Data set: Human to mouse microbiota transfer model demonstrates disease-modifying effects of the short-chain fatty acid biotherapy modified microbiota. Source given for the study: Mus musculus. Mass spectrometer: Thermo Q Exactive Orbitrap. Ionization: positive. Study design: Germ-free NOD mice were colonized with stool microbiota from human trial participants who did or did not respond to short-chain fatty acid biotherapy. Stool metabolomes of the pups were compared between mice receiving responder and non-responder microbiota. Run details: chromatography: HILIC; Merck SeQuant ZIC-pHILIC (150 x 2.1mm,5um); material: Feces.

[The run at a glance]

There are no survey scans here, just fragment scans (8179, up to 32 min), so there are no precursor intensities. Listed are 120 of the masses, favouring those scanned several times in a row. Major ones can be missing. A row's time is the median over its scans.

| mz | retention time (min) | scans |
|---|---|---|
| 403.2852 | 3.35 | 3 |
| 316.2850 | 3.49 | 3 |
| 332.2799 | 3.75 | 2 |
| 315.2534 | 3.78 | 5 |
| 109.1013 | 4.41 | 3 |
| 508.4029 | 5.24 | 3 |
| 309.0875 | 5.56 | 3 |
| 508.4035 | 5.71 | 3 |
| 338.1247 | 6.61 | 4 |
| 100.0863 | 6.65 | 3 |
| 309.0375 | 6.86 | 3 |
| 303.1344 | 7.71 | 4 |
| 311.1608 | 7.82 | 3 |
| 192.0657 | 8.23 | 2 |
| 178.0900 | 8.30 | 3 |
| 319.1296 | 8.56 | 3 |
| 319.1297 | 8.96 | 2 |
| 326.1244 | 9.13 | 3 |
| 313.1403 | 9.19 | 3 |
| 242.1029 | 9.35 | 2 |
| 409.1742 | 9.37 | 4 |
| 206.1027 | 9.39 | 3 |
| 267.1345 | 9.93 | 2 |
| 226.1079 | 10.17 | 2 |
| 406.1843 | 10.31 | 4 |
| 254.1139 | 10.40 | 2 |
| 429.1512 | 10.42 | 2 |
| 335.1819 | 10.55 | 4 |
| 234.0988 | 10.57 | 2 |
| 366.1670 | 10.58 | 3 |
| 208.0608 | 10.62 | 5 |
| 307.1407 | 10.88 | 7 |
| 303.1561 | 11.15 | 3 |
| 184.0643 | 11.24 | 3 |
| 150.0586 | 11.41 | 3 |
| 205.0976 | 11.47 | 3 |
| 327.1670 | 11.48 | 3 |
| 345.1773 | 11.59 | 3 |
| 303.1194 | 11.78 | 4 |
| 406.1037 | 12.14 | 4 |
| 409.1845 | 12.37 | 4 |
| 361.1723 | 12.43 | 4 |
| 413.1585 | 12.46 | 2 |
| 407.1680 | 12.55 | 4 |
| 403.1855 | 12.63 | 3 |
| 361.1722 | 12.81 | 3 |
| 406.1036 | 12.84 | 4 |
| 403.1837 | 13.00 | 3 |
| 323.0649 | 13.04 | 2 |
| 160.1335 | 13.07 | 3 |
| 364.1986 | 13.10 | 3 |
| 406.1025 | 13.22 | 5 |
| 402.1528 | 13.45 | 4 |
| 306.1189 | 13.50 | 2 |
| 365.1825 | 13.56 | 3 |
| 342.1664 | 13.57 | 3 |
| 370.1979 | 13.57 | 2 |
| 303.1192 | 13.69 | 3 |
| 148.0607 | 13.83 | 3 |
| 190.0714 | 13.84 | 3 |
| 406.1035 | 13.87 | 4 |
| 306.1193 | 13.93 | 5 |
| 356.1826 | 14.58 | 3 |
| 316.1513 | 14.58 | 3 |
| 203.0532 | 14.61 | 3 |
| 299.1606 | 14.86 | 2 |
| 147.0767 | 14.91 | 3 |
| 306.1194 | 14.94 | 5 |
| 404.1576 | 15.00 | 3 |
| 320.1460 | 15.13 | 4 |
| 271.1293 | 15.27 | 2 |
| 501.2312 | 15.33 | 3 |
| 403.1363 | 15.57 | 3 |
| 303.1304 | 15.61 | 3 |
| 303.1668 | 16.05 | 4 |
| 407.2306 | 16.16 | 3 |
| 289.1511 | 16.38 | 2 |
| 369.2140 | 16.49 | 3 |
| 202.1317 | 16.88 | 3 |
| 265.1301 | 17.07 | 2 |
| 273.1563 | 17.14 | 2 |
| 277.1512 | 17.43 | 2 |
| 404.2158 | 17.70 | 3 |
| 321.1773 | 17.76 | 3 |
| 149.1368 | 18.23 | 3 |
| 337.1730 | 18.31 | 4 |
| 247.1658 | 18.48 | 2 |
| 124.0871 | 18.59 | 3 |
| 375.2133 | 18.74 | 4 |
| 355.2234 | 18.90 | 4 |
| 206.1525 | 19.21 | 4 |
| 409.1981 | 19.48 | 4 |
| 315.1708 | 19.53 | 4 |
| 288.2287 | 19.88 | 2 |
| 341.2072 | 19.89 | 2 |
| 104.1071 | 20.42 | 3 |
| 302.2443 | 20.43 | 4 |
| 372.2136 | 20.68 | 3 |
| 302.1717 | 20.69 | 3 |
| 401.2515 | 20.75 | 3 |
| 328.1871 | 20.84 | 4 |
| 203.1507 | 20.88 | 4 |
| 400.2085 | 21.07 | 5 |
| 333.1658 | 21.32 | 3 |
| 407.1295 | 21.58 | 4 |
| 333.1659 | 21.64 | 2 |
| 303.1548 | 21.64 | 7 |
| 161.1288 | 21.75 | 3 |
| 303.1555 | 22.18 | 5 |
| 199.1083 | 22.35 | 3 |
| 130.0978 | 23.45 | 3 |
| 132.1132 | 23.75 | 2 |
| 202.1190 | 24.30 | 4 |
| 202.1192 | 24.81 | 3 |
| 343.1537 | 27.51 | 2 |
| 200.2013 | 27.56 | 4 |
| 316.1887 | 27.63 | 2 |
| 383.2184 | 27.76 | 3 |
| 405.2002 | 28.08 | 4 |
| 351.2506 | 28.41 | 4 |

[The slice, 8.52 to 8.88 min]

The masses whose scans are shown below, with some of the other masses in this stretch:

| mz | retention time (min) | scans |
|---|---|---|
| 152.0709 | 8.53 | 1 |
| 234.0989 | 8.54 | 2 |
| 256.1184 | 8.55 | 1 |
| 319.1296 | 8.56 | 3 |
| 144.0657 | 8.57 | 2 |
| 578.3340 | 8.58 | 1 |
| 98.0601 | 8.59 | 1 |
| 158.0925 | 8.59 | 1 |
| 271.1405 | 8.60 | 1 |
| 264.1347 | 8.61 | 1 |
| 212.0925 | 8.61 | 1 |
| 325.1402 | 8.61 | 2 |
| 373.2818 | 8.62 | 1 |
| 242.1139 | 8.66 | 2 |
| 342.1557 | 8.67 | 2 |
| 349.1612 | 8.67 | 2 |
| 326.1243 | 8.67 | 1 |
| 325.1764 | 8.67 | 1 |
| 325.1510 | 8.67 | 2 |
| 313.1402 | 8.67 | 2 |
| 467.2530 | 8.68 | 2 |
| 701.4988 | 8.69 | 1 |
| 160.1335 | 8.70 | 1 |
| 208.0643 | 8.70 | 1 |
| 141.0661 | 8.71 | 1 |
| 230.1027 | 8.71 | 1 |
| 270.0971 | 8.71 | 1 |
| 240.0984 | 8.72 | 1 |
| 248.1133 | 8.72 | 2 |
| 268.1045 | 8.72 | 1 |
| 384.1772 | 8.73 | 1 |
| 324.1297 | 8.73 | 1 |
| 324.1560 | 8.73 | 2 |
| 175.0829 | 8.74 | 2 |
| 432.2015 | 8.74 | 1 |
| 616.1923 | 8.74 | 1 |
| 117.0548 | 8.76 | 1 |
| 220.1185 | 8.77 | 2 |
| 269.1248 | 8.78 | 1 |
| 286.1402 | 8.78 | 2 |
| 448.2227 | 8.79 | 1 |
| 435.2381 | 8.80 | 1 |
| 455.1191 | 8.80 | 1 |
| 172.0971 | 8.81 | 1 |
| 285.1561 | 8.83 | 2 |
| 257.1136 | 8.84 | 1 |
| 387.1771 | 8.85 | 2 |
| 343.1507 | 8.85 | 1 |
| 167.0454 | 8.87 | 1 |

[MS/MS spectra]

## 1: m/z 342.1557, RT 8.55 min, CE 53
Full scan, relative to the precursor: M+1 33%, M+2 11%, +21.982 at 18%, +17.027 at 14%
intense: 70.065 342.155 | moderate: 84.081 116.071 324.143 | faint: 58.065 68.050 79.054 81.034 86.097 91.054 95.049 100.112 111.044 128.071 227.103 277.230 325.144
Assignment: Formula only (level 4): C16H23NO7, [M+H]+.
Annotated peaks: m/z 58.065 C3H8N+; m/z 68.050 C4H6N+; m/z 70.065 C4H8N+; m/z 79.054 C6H7+; m/z 81.034 C5H5O+; m/z 84.081 C5H10N+; m/z 86.097 C5H12N+; m/z 91.054 C7H7+; m/z 95.049 C6H7O+; m/z 100.112 C6H14N+; m/z 111.044 C6H7O2+; m/z 116.071 C5H10NO2+; m/z 128.071 C6H10NO2+; m/z 342.155 C16H24NO7+ (precursor)

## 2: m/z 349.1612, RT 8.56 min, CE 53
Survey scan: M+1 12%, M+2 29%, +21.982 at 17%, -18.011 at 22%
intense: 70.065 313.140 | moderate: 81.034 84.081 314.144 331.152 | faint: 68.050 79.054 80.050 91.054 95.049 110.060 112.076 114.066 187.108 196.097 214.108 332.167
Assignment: Likely formula C14H24N2O8 ([M+H]+, ion C14H25N2O8+). (p = 0.97).
Annotated peaks: m/z 68.050 C4H6N+; m/z 70.065 C4H8N+; m/z 79.054 C6H7+; m/z 80.050 C5H6N+; m/z 81.034 C5H5O+; m/z 84.081 C5H10N+; m/z 91.054 C7H7+; m/z 95.049 C6H7O+; m/z 110.060 C6H8NO+; m/z 112.076 C6H10NO+; m/z 187.108 C8H15N2O3+; m/z 196.097 C10H14NO3+; m/z 214.108 C10H16NO4+; m/z 313.140 C14H21N2O6+ loss of 2 H2O

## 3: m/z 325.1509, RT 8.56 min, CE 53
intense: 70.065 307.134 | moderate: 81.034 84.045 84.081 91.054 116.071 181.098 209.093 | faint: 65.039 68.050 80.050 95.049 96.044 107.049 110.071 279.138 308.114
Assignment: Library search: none. No confident formula. By mass alone: 116.071 C5H10NO2+, 110.071 C5H8N3+, 107.049 C7H7O+, 96.044 C5H6NO+, 95.049 C6H7O+, 91.054 C7H7+, 84.081 C5H10N+, 84.045 C4H6NO+, 81.034 C5H5O+, 80.050 C5H6N+, 70.065 C4H8N+, 68.050 C4H6N+, 65.039 C5H5+. Possible markers: 91.054 (benzyl or tropylium), 84.081 (lysine or pipecolate immonium), 84.045 (glutamate or glutamine fragment). The spectrum may be mixed.

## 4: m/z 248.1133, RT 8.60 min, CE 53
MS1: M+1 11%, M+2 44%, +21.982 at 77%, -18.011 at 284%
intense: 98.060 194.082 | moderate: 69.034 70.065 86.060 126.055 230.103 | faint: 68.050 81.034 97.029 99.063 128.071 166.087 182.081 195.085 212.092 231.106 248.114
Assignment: Likely formula C10H17NO6 ([M+H]+, ion C10H18NO6+). (p = 0.88).
Ranked candidates for C10H17NO6 [M+H]+: 0.24 1-[(2,3,4,5-tetrahydroxyoxan-2-yl)methyl]pyrrolidin-2-one, O=C1CCCN1CC1(O)OCC(O)C(O)C1O; 0.09 O=C1CCCN1CC1(O)OC(CO)C(O)C1O (in silico); 0.67 none of these
Annotated peaks: m/z 68.050 C4H6N+; m/z 69.034 C4H5O+; m/z 70.065 C4H8N+; m/z 81.034 C5H5O+; m/z 86.060 C4H8NO+; m/z 97.029 C5H5O2+; m/z 98.060 C5H8NO+; m/z 126.055 C6H8NO2+; m/z 128.071 C6H10NO2+; m/z 166.087 C9H12NO2+; m/z 182.081 C9H12NO3+; m/z 194.082 C10H12NO3+ loss of 3 H2O; m/z 212.092 C10H14NO4+ loss of 2 H2O; m/z 230.103 C10H16NO5+ loss of H2O; m/z 248.114 C10H18NO6+ (precursor)

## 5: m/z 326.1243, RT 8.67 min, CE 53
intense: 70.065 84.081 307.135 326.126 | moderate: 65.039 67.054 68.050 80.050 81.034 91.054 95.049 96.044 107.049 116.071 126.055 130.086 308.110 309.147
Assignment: Best ion formula, uncertain: C15H20NO7+. This spectrum alone may not be enough to confirm it. (p = 0.68) The spectrum may be mixed.
Ranked candidates for C15H19NO7 [M+H]+: 0.18 O=C(O)CCCC(NC(Cc1ccc(O)cc1)C(=O)O)C(=O)O; 0.12 CC(=O)OC(C)C(NC(Cc1ccc(O)cc1)C(=O)O)C(=O)O; 0.70 none of these
Annotated peaks: m/z 65.039 C5H5+; m/z 67.054 C5H7+; m/z 68.050 C4H6N+; m/z 70.065 C4H8N+; m/z 80.050 C5H6N+; m/z 81.034 C5H5O+; m/z 84.081 C5H10N+; m/z 91.054 C7H7+; m/z 95.049 C6H7O+; m/z 96.044 C5H6NO+; m/z 107.049 C7H7O+; m/z 116.071 C5H10NO2+; m/z 126.055 C6H8NO2+; m/z 130.086 C6H12NO2+; m/z 326.126 C15H20NO7+ (precursor)

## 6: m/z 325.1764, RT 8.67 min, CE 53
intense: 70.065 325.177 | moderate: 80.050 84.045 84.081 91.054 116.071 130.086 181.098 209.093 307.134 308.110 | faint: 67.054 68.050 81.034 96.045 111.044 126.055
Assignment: Best ion formula, uncertain: C16H25N2O5+. (p = 0.59) The spectrum may be mixed.
Annotated peaks: m/z 67.054 C5H7+; m/z 68.050 C4H6N+; m/z 70.065 C4H8N+; m/z 80.050 C5H6N+; m/z 81.034 C5H5O+; m/z 84.045 C4H6NO+; m/z 84.081 C5H10N+; m/z 91.054 C7H7+; m/z 96.045 C5H6NO+; m/z 111.044 C6H7O2+; m/z 116.071 C5H10NO2+; m/z 126.055 C6H8NO2+; m/z 130.086 C6H12NO2+; m/z 181.098 C9H13N2O2+; m/z 209.093 C10H13N2O3+; m/z 325.177 C16H25N2O5+ (precursor)

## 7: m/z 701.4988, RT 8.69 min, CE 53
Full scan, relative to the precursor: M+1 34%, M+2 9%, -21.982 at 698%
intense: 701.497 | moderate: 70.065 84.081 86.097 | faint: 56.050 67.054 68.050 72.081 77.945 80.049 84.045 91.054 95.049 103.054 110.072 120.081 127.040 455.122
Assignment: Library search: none. No confident formula. By mass alone: 127.040 C6H7O3+, 120.081 C8H10N+, 110.072 C5H8N3+, 103.054 C8H7+, 95.049 C6H7O+, 91.054 C7H7+, 86.097 C5H12N+, 84.081 C5H10N+, 84.045 C4H6NO+, 80.049 C5H6N+, 72.081 C4H10N+, 70.065 C4H8N+, 68.050 C4H6N+, 67.054 C5H7+, 56.050 C3H6N+. Possible markers: 110.072 (histidine immonium), 86.097 (leucine or isoleucine immonium), 84.081 (lysine or pipecolate immonium).

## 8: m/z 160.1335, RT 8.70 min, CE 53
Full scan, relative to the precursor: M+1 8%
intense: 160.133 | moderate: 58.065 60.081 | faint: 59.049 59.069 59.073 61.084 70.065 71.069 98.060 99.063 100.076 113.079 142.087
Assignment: Ion formula C8H18NO2+; adduct and structure open. (p = 1.00).
Annotated peaks: m/z 58.065 C3H8N+; m/z 59.049 C3H7O+; m/z 60.081 C3H10N+; m/z 70.065 C4H8N+ loss of C4H10O2; m/z 98.060 C5H8NO+; m/z 160.133 C8H18NO2+ (precursor)

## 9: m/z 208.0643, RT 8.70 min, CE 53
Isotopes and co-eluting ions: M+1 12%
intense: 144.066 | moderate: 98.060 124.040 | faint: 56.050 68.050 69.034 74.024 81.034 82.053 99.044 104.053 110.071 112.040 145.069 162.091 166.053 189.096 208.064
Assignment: Likely formula C7H13NO4S ([M+H]+, ion C7H14NO4S+). (p = 0.93). Likely class: Carboxylic acids and derivatives.
Ranked candidates for C7H13NO4S [M+H]+: 0.18 N-Acetylmethionine sulfoxide, CC(=O)NC(CCS(C)=O)C(=O)O; 0.82 none of these
Annotated peaks: m/z 56.050 C3H6N+; m/z 68.050 C4H6N+; m/z 69.034 C4H5O+; m/z 74.024 C2H4NO2+; m/z 81.034 C5H5O+; m/z 98.060 C5H8NO+; m/z 99.044 C5H7O2+; m/z 104.053 C4H10NS+; m/z 112.040 C5H6NO2+; m/z 124.040 C6H6NO2+; m/z 144.066 C6H10NO3+ loss of CH4OS; m/z 166.053 C5H12NO3S+ loss of C2H2O; m/z 208.064 C7H14NO4S+ (precursor)

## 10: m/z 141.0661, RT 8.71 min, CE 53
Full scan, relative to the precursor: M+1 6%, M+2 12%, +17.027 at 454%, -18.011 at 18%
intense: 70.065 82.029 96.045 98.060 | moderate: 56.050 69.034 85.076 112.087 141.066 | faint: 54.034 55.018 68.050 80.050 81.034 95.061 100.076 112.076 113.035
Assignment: Ion formula C6H9N2O2+; adduct and structure open. (p = 1.00).
Annotated peaks: m/z 54.034 C3H4N+ loss of C3H5NO2; m/z 55.018 C3H3O+ loss of C3H6N2O; m/z 56.050 C3H6N+ loss of C3H3NO2; m/z 68.050 C4H6N+ loss of C2H3NO2; m/z 69.034 C4H5O+ loss of C2H4N2O; m/z 70.065 C4H8N+ loss of C2HNO2; m/z 80.050 C5H6N+ loss of CH3NO2; m/z 81.034 C5H5O+ loss of CH4N2O; m/z 82.029 C4H4NO+ loss of C2H5NO; m/z 85.076 C4H9N2+ loss of C2O2; m/z 95.061 C5H7N2+ loss of CH2O2; m/z 96.045 C5H6NO+ loss of CH3NO; m/z 98.060 C5H8NO+ loss of HNCO; m/z 113.035 C4H5N2O2+ loss of C2H4; m/z 141.066 C6H9N2O2+ (precursor)

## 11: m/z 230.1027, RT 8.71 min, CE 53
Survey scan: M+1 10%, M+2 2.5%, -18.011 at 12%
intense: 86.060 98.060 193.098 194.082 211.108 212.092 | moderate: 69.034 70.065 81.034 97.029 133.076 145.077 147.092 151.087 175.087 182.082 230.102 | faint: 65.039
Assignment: Ion formula C10H16NO5+; adduct and structure open. (p = 1.00).
Ranked candidates for C10H17NO6 [M+H-H2O]+: 0.21 1-[(2,3,4,5-tetrahydroxyoxan-2-yl)methyl]pyrrolidin-2-one, O=C1CCCN1CC1(O)OCC(O)C(O)C1O; 0.08 O=C1CCCN1CC1(O)OC(CO)C(O)C1O (in silico); 0.71 none of these
Annotated peaks: m/z 65.039 C5H5+; m/z 69.034 C4H5O+; m/z 70.065 C4H8N+; m/z 81.034 C5H5O+; m/z 86.060 C4H8NO+; m/z 97.029 C5H5O2+; m/z 98.060 C5H8NO+; m/z 182.082 C9H12NO3+ loss of CH4O2; m/z 194.082 C10H12NO3+ loss of 2 H2O; m/z 212.092 C10H14NO4+ loss of H2O; m/z 230.102 C10H16NO5+ (precursor)

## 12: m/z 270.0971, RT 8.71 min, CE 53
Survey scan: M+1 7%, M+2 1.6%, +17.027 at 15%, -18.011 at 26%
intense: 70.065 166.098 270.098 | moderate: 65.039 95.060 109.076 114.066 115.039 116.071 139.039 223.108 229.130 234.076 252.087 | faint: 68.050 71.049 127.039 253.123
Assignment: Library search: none. No confident formula. Neutral losses: H2O to 252.087, 2 H2O to 234.076. By mass alone: 166.098 C8H12N3O+, 139.039 C7H7O3+, 127.039 C6H7O3+, 116.071 C5H10NO2+, 115.039 C5H7O3+, 114.066 C4H8N3O+, 109.076 C6H9N2+, 95.060 C5H7N2+, 71.049 C4H7O+, 70.065 C4H8N+, 68.050 C4H6N+, 65.039 C5H5+. Possible markers: 70.065 (proline immonium).

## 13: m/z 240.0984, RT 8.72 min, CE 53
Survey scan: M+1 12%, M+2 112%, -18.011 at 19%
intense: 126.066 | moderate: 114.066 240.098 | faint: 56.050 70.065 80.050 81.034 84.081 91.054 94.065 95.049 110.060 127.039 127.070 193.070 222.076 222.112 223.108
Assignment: Ion formula C10H14N3O4+; adduct and structure open. (p = 0.99).
Ranked candidates for C10H15N3O5 [M+H-H2O]+: 0.13 5-Methylcytidine, Cc1cn(C2OC(CO)C(O)C2O)c(=O)nc1N; 0.87 none of these
Annotated peaks: m/z 56.050 C3H6N+; m/z 70.065 C4H8N+; m/z 80.050 C5H6N+; m/z 84.081 C5H10N+; m/z 94.065 C6H8N+; m/z 114.066 C4H8N3O+; m/z 126.066 C5H8N3O+; m/z 127.039 C6H7O3+; m/z 240.098 C10H14N3O4+ (precursor)

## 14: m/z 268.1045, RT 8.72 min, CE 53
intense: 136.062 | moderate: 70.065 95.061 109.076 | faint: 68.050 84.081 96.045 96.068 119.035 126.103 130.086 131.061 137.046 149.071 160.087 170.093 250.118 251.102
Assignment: Likely Adenosine, Nc1ncnc2c1ncn2C1OC(CO)C(O)C1O or a close isomer (C10H13N5O4, [M+H]+). (p = 0.83) The spectrum may be mixed.
Ranked candidates for C10H13N5O4 [M+H]+: 0.46 Adenosine, Nc1ncnc2c1ncn2C1OC(CO)C(O)C1O; 0.03 4-(6-aminopurin-9-yl)-2-(hydroxymethyl)oxolane-3,4-diol, Nc1ncnc2c1ncn2C1(O)COC(CO)C1O; 0.51 none of these
Annotated peaks: m/z 68.050 C4H6N+; m/z 70.065 C4H8N+; m/z 84.081 C5H10N+; m/z 95.061 C5H7N2+; m/z 96.045 C5H6NO+; m/z 109.076 C6H9N2+; m/z 119.035 C5H3N4+; m/z 126.103 C6H12N3+; m/z 130.086 C6H12NO2+; m/z 131.061 C8H7N2+; m/z 136.062 C5H6N5+; m/z 137.046 C5H5N4O+; m/z 149.071 C8H9N2O+; m/z 160.087 C9H10N3+; m/z 170.093 C7H12N3O2+ loss of C3H2N2O2

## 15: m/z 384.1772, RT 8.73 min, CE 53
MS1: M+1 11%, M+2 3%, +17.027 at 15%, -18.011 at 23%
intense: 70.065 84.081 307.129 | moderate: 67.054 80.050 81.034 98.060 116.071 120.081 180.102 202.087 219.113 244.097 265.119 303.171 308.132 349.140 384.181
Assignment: Formula only (level 4): C17H25N3O7, [M+H]+.
Annotated peaks: m/z 67.054 C5H7+; m/z 70.065 C4H8N+; m/z 80.050 C5H6N+; m/z 81.034 C5H5O+; m/z 84.081 C5H10N+; m/z 98.060 C5H8NO+; m/z 116.071 C5H10NO2+; m/z 120.081 C8H10N+; m/z 180.102 C10H14NO2+; m/z 202.087 C12H12NO2+; m/z 219.113 C12H15N2O2+; m/z 244.097 C14H14NO3+; m/z 265.119 C13H17N2O4+; m/z 307.129 C15H19N2O5+ loss of C2H7NO2; m/z 349.140 C17H21N2O6+ loss of H2O + NH3; m/z 384.181 C17H26N3O7+ (precursor)

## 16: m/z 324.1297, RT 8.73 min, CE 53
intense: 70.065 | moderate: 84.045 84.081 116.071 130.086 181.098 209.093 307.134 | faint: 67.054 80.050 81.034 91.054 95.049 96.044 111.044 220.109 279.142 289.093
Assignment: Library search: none. Tentative formulas, best first: C12H22NO9+ 0.49. By mass alone: 130.086 C6H12NO2+, 116.071 C5H10NO2+, 111.044 C6H7O2+, 96.044 C5H6NO+, 95.049 C6H7O+, 91.054 C7H7+, 84.081 C5H10N+, 84.045 C4H6NO+, 81.034 C5H5O+, 80.050 C5H6N+, 70.065 C4H8N+, 67.054 C5H7+. Possible markers: 84.081 (lysine or pipecolate immonium), 84.045 (glutamate or glutamine fragment), 70.065 (proline immonium). The spectrum may be mixed.

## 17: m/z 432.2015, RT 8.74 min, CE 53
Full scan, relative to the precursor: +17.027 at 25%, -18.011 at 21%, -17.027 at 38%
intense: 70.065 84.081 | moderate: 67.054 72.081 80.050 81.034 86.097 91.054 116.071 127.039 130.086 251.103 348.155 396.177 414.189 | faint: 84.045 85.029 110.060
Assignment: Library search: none. No confident formula. By mass alone: 130.086 C6H12NO2+, 127.039 C6H7O3+, 116.071 C5H10NO2+, 110.060 C6H8NO+, 91.054 C7H7+, 86.097 C5H12N+, 85.029 C4H5O2+, 84.081 C5H10N+, 84.045 C4H6NO+, 81.034 C5H5O+, 80.050 C5H6N+, 72.081 C4H10N+, 70.065 C4H8N+, 67.054 C5H7+. Possible markers: 91.054 (benzyl or tropylium), 86.097 (leucine or isoleucine immonium), 84.081 (lysine or pipecolate immonium).

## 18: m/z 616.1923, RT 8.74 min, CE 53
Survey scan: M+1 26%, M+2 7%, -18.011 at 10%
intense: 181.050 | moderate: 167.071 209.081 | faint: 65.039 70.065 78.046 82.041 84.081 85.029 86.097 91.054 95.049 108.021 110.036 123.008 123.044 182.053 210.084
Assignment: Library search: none. No confident formula. By mass alone: 167.071 C9H11O3+, 70.065 C4H8N+, 65.039 C5H5+.

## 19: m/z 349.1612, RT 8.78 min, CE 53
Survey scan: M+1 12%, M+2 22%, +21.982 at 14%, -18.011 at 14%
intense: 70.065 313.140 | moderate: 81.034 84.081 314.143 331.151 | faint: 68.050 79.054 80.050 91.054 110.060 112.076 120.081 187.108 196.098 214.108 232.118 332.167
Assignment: Likely formula C14H24N2O8 ([M+H]+, ion C14H25N2O8+). (p = 0.96).
Annotated peaks: m/z 68.050 C4H6N+; m/z 70.065 C4H8N+; m/z 79.054 C6H7+; m/z 80.050 C5H6N+; m/z 81.034 C5H5O+; m/z 84.081 C5H10N+; m/z 91.054 C7H7+; m/z 110.060 C6H8NO+; m/z 112.076 C6H10NO+; m/z 120.081 C8H10N+; m/z 187.108 C8H15N2O3+; m/z 196.098 C10H14NO3+; m/z 214.108 C10H16NO4+; m/z 232.118 C10H18NO5+; m/z 313.140 C14H21N2O6+ loss of 2 H2O; m/z 331.151 C14H23N2O7+ loss of H2O

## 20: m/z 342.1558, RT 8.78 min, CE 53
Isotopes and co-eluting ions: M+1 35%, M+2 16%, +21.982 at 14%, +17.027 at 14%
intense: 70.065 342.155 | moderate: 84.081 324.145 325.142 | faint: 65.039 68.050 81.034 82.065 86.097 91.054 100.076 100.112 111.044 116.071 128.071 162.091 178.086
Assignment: Formula only (level 4): ion C16H24NO7+; adduct uncertain.
Annotated peaks: m/z 65.039 C5H5+; m/z 68.050 C4H6N+; m/z 70.065 C4H8N+; m/z 81.034 C5H5O+; m/z 82.065 C5H8N+; m/z 84.081 C5H10N+; m/z 86.097 C5H12N+; m/z 91.054 C7H7+; m/z 100.076 C5H10NO+; m/z 100.112 C6H14N+; m/z 111.044 C6H7O2+; m/z 116.071 C5H10NO2+; m/z 128.071 C6H10NO2+; m/z 162.091 C10H12NO+; m/z 178.086 C10H12NO2+; m/z 324.145 C16H22NO6+ loss of H2O; m/z 342.155 C16H24NO7+ (precursor)

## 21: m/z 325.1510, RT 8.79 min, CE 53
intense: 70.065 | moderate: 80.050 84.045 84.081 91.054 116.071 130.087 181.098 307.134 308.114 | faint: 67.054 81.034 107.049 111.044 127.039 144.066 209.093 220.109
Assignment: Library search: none. Tentative formulas, best first: C14H21N4O5+ 0.81. If right, neutral C14H20N4O5, [M+H]+. If C14H21N4O5+: fragment formulas: 209.093 C10H13N2O3+, 181.098 C9H13N2O2+, 144.066 C6H10NO3+, 130.087 C6H12NO2+, 127.039 C6H7O3+, 116.071 C5H10NO2+, 111.044 C6H7O2+, 107.049 C7H7O+, 91.054 C7H7+, 84.081 C5H10N+, 84.045 C4H6NO+, 81.034 C5H5O+, 80.050 C5H6N+, 70.065 C4H8N+, 67.054 C5H7+. The spectrum may be mixed.

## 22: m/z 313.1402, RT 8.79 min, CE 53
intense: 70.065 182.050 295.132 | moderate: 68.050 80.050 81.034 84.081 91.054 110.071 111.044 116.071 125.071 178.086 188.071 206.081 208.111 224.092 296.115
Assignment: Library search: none. No confident formula. By mass alone: 125.071 C6H9N2O+, 116.071 C5H10NO2+, 111.044 C6H7O2+, 110.071 C5H8N3+, 91.054 C7H7+, 84.081 C5H10N+, 81.034 C5H5O+, 80.050 C5H6N+, 70.065 C4H8N+, 68.050 C4H6N+. Possible markers: 110.071 (histidine immonium), 91.054 (benzyl or tropylium), 84.081 (lysine or pipecolate immonium). The spectrum may be mixed.

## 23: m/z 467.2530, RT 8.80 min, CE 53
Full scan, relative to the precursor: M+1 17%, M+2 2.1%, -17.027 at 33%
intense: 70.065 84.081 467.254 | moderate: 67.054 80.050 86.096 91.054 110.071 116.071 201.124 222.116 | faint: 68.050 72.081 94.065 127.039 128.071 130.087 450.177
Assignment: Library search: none. No confident formula. By mass alone: 130.087 C6H12NO2+, 128.071 C6H10NO2+, 127.039 C6H7O3+, 116.071 C5H10NO2+, 110.071 C5H8N3+, 94.065 C6H8N+, 91.054 C7H7+, 86.096 C5H12N+, 84.081 C5H10N+, 80.050 C5H6N+, 72.081 C4H10N+, 70.065 C4H8N+, 68.050 C4H6N+, 67.054 C5H7+. Possible markers: 110.071 (histidine immonium), 91.054 (benzyl or tropylium), 86.096 (leucine or isoleucine immonium).

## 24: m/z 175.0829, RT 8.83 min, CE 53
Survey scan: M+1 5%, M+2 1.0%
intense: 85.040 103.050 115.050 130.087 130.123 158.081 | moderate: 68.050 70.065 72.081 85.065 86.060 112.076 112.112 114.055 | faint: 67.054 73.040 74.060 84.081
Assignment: Best ion formula, uncertain: C5H11N4O3+.

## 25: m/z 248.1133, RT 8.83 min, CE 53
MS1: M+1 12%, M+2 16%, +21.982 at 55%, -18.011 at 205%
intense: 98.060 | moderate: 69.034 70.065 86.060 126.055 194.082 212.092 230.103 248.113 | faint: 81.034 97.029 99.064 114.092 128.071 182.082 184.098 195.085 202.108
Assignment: Likely formula C10H17NO6 ([M+H]+, ion C10H18NO6+). (p = 0.87).
Ranked candidates for C10H17NO6 [M+H]+: 0.24 1-[(2,3,4,5-tetrahydroxyoxan-2-yl)methyl]pyrrolidin-2-one, O=C1CCCN1CC1(O)OCC(O)C(O)C1O; 0.09 O=C1CCCN1CC1(O)OC(CO)C(O)C1O (in silico); 0.67 none of these
Annotated peaks: m/z 69.034 C4H5O+; m/z 70.065 C4H8N+; m/z 81.034 C5H5O+; m/z 86.060 C4H8NO+; m/z 97.029 C5H5O2+; m/z 98.060 C5H8NO+; m/z 114.092 C6H12NO+; m/z 126.055 C6H8NO2+; m/z 128.071 C6H10NO2+; m/z 182.082 C9H12NO3+; m/z 184.098 C9H14NO3+ loss of CH2O2 + H2O; m/z 194.082 C10H12NO3+ loss of 3 H2O; m/z 202.108 C9H16NO4+ loss of CH2O2; m/z 212.092 C10H14NO4+ loss of 2 H2O; m/z 230.103 C10H16NO5+ loss of H2O; m/z 248.113 C10H18NO6+ (precursor)

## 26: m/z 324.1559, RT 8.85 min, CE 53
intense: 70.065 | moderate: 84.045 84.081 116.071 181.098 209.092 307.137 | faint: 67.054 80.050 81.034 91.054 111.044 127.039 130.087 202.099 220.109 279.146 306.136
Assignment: Likely formula C15H21N3O5 ([M+H]+, ion C15H22N3O5+). (p = 0.77) The spectrum may be mixed.
Ranked candidates for C15H21N3O5 [M+H]+: 0.15 O=C1CCC(C(=O)N2CCCC2C(=O)N2CCCC2C(=O)O)N1 (in silico); 0.85 none of these
Annotated peaks: m/z 67.054 C5H7+; m/z 70.065 C4H8N+; m/z 80.050 C5H6N+; m/z 81.034 C5H5O+; m/z 84.045 C4H6NO+; m/z 84.081 C5H10N+; m/z 91.054 C7H7+; m/z 111.044 C6H7O2+; m/z 116.071 C5H10NO2+; m/z 127.039 C6H7O3+; m/z 130.087 C6H12NO2+; m/z 181.098 C9H13N2O2+; m/z 209.092 C10H13N2O3+; m/z 220.109 C11H14N3O2+

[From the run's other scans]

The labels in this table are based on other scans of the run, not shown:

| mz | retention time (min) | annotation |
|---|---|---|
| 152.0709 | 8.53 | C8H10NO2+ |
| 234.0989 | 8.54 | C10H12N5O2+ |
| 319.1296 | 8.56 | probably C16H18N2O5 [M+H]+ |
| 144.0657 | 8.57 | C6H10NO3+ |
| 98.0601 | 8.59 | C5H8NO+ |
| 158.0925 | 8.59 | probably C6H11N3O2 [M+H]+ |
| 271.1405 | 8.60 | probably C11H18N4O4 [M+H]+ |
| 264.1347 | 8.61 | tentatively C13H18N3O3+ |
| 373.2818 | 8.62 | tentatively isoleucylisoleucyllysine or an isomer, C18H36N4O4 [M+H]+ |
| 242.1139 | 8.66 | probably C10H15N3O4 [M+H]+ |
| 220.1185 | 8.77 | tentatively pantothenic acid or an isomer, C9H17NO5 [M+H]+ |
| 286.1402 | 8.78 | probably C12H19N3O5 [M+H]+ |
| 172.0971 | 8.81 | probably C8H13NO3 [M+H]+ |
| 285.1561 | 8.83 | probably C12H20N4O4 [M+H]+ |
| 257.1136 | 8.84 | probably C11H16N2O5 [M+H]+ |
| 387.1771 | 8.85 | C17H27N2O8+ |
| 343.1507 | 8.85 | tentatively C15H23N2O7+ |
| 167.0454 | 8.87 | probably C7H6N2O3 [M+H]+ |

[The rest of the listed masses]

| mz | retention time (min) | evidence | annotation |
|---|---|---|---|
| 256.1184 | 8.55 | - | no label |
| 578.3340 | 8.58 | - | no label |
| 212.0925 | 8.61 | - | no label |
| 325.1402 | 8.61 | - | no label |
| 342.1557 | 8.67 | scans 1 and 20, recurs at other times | probably C16H23NO7 [M+H]+ (perhaps background, or a peak's tail) |
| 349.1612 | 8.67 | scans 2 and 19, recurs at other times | probably C14H24N2O8 [M+H]+ (perhaps background, or a peak's tail) |
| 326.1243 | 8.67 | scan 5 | tentatively C15H20NO7+ (the spectrum may be mixed) |
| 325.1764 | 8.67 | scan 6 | tentatively C16H25N2O5+ (the spectrum may be mixed) |
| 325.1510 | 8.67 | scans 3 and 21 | no label |
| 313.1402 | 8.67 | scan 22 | no label |
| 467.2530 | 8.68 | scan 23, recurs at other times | no label (perhaps background, or a peak's tail) |
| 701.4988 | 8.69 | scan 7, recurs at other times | no label (perhaps background, or a peak's tail) |
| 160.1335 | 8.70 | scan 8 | C8H18NO2+ |
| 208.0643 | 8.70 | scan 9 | probably C7H13NO4S [M+H]+ |
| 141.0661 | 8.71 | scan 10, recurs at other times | C6H9N2O2+ (perhaps background, or a peak's tail) |
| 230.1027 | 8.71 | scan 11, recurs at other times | C10H16NO5+ (perhaps background, or a peak's tail) |
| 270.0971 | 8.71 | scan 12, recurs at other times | no label (perhaps background, or a peak's tail) |
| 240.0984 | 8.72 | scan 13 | C10H14N3O4+ |
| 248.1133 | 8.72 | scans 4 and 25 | probably C10H17NO6 [M+H]+ |
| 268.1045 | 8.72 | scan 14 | likely Adenosine or an isomer, C10H13N5O4 [M+H]+ (the spectrum may be mixed) |
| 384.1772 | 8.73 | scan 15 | probably C17H25N3O7 [M+H]+ |
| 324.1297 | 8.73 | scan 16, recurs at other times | no label (perhaps background, or a peak's tail) |
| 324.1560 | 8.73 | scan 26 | probably C15H21N3O5 [M+H]+ (the spectrum may be mixed) |
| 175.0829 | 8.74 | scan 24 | tentatively C5H11N4O3+ |
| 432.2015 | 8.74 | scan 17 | no label |
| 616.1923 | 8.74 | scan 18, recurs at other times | no label (perhaps background, or a peak's tail) |
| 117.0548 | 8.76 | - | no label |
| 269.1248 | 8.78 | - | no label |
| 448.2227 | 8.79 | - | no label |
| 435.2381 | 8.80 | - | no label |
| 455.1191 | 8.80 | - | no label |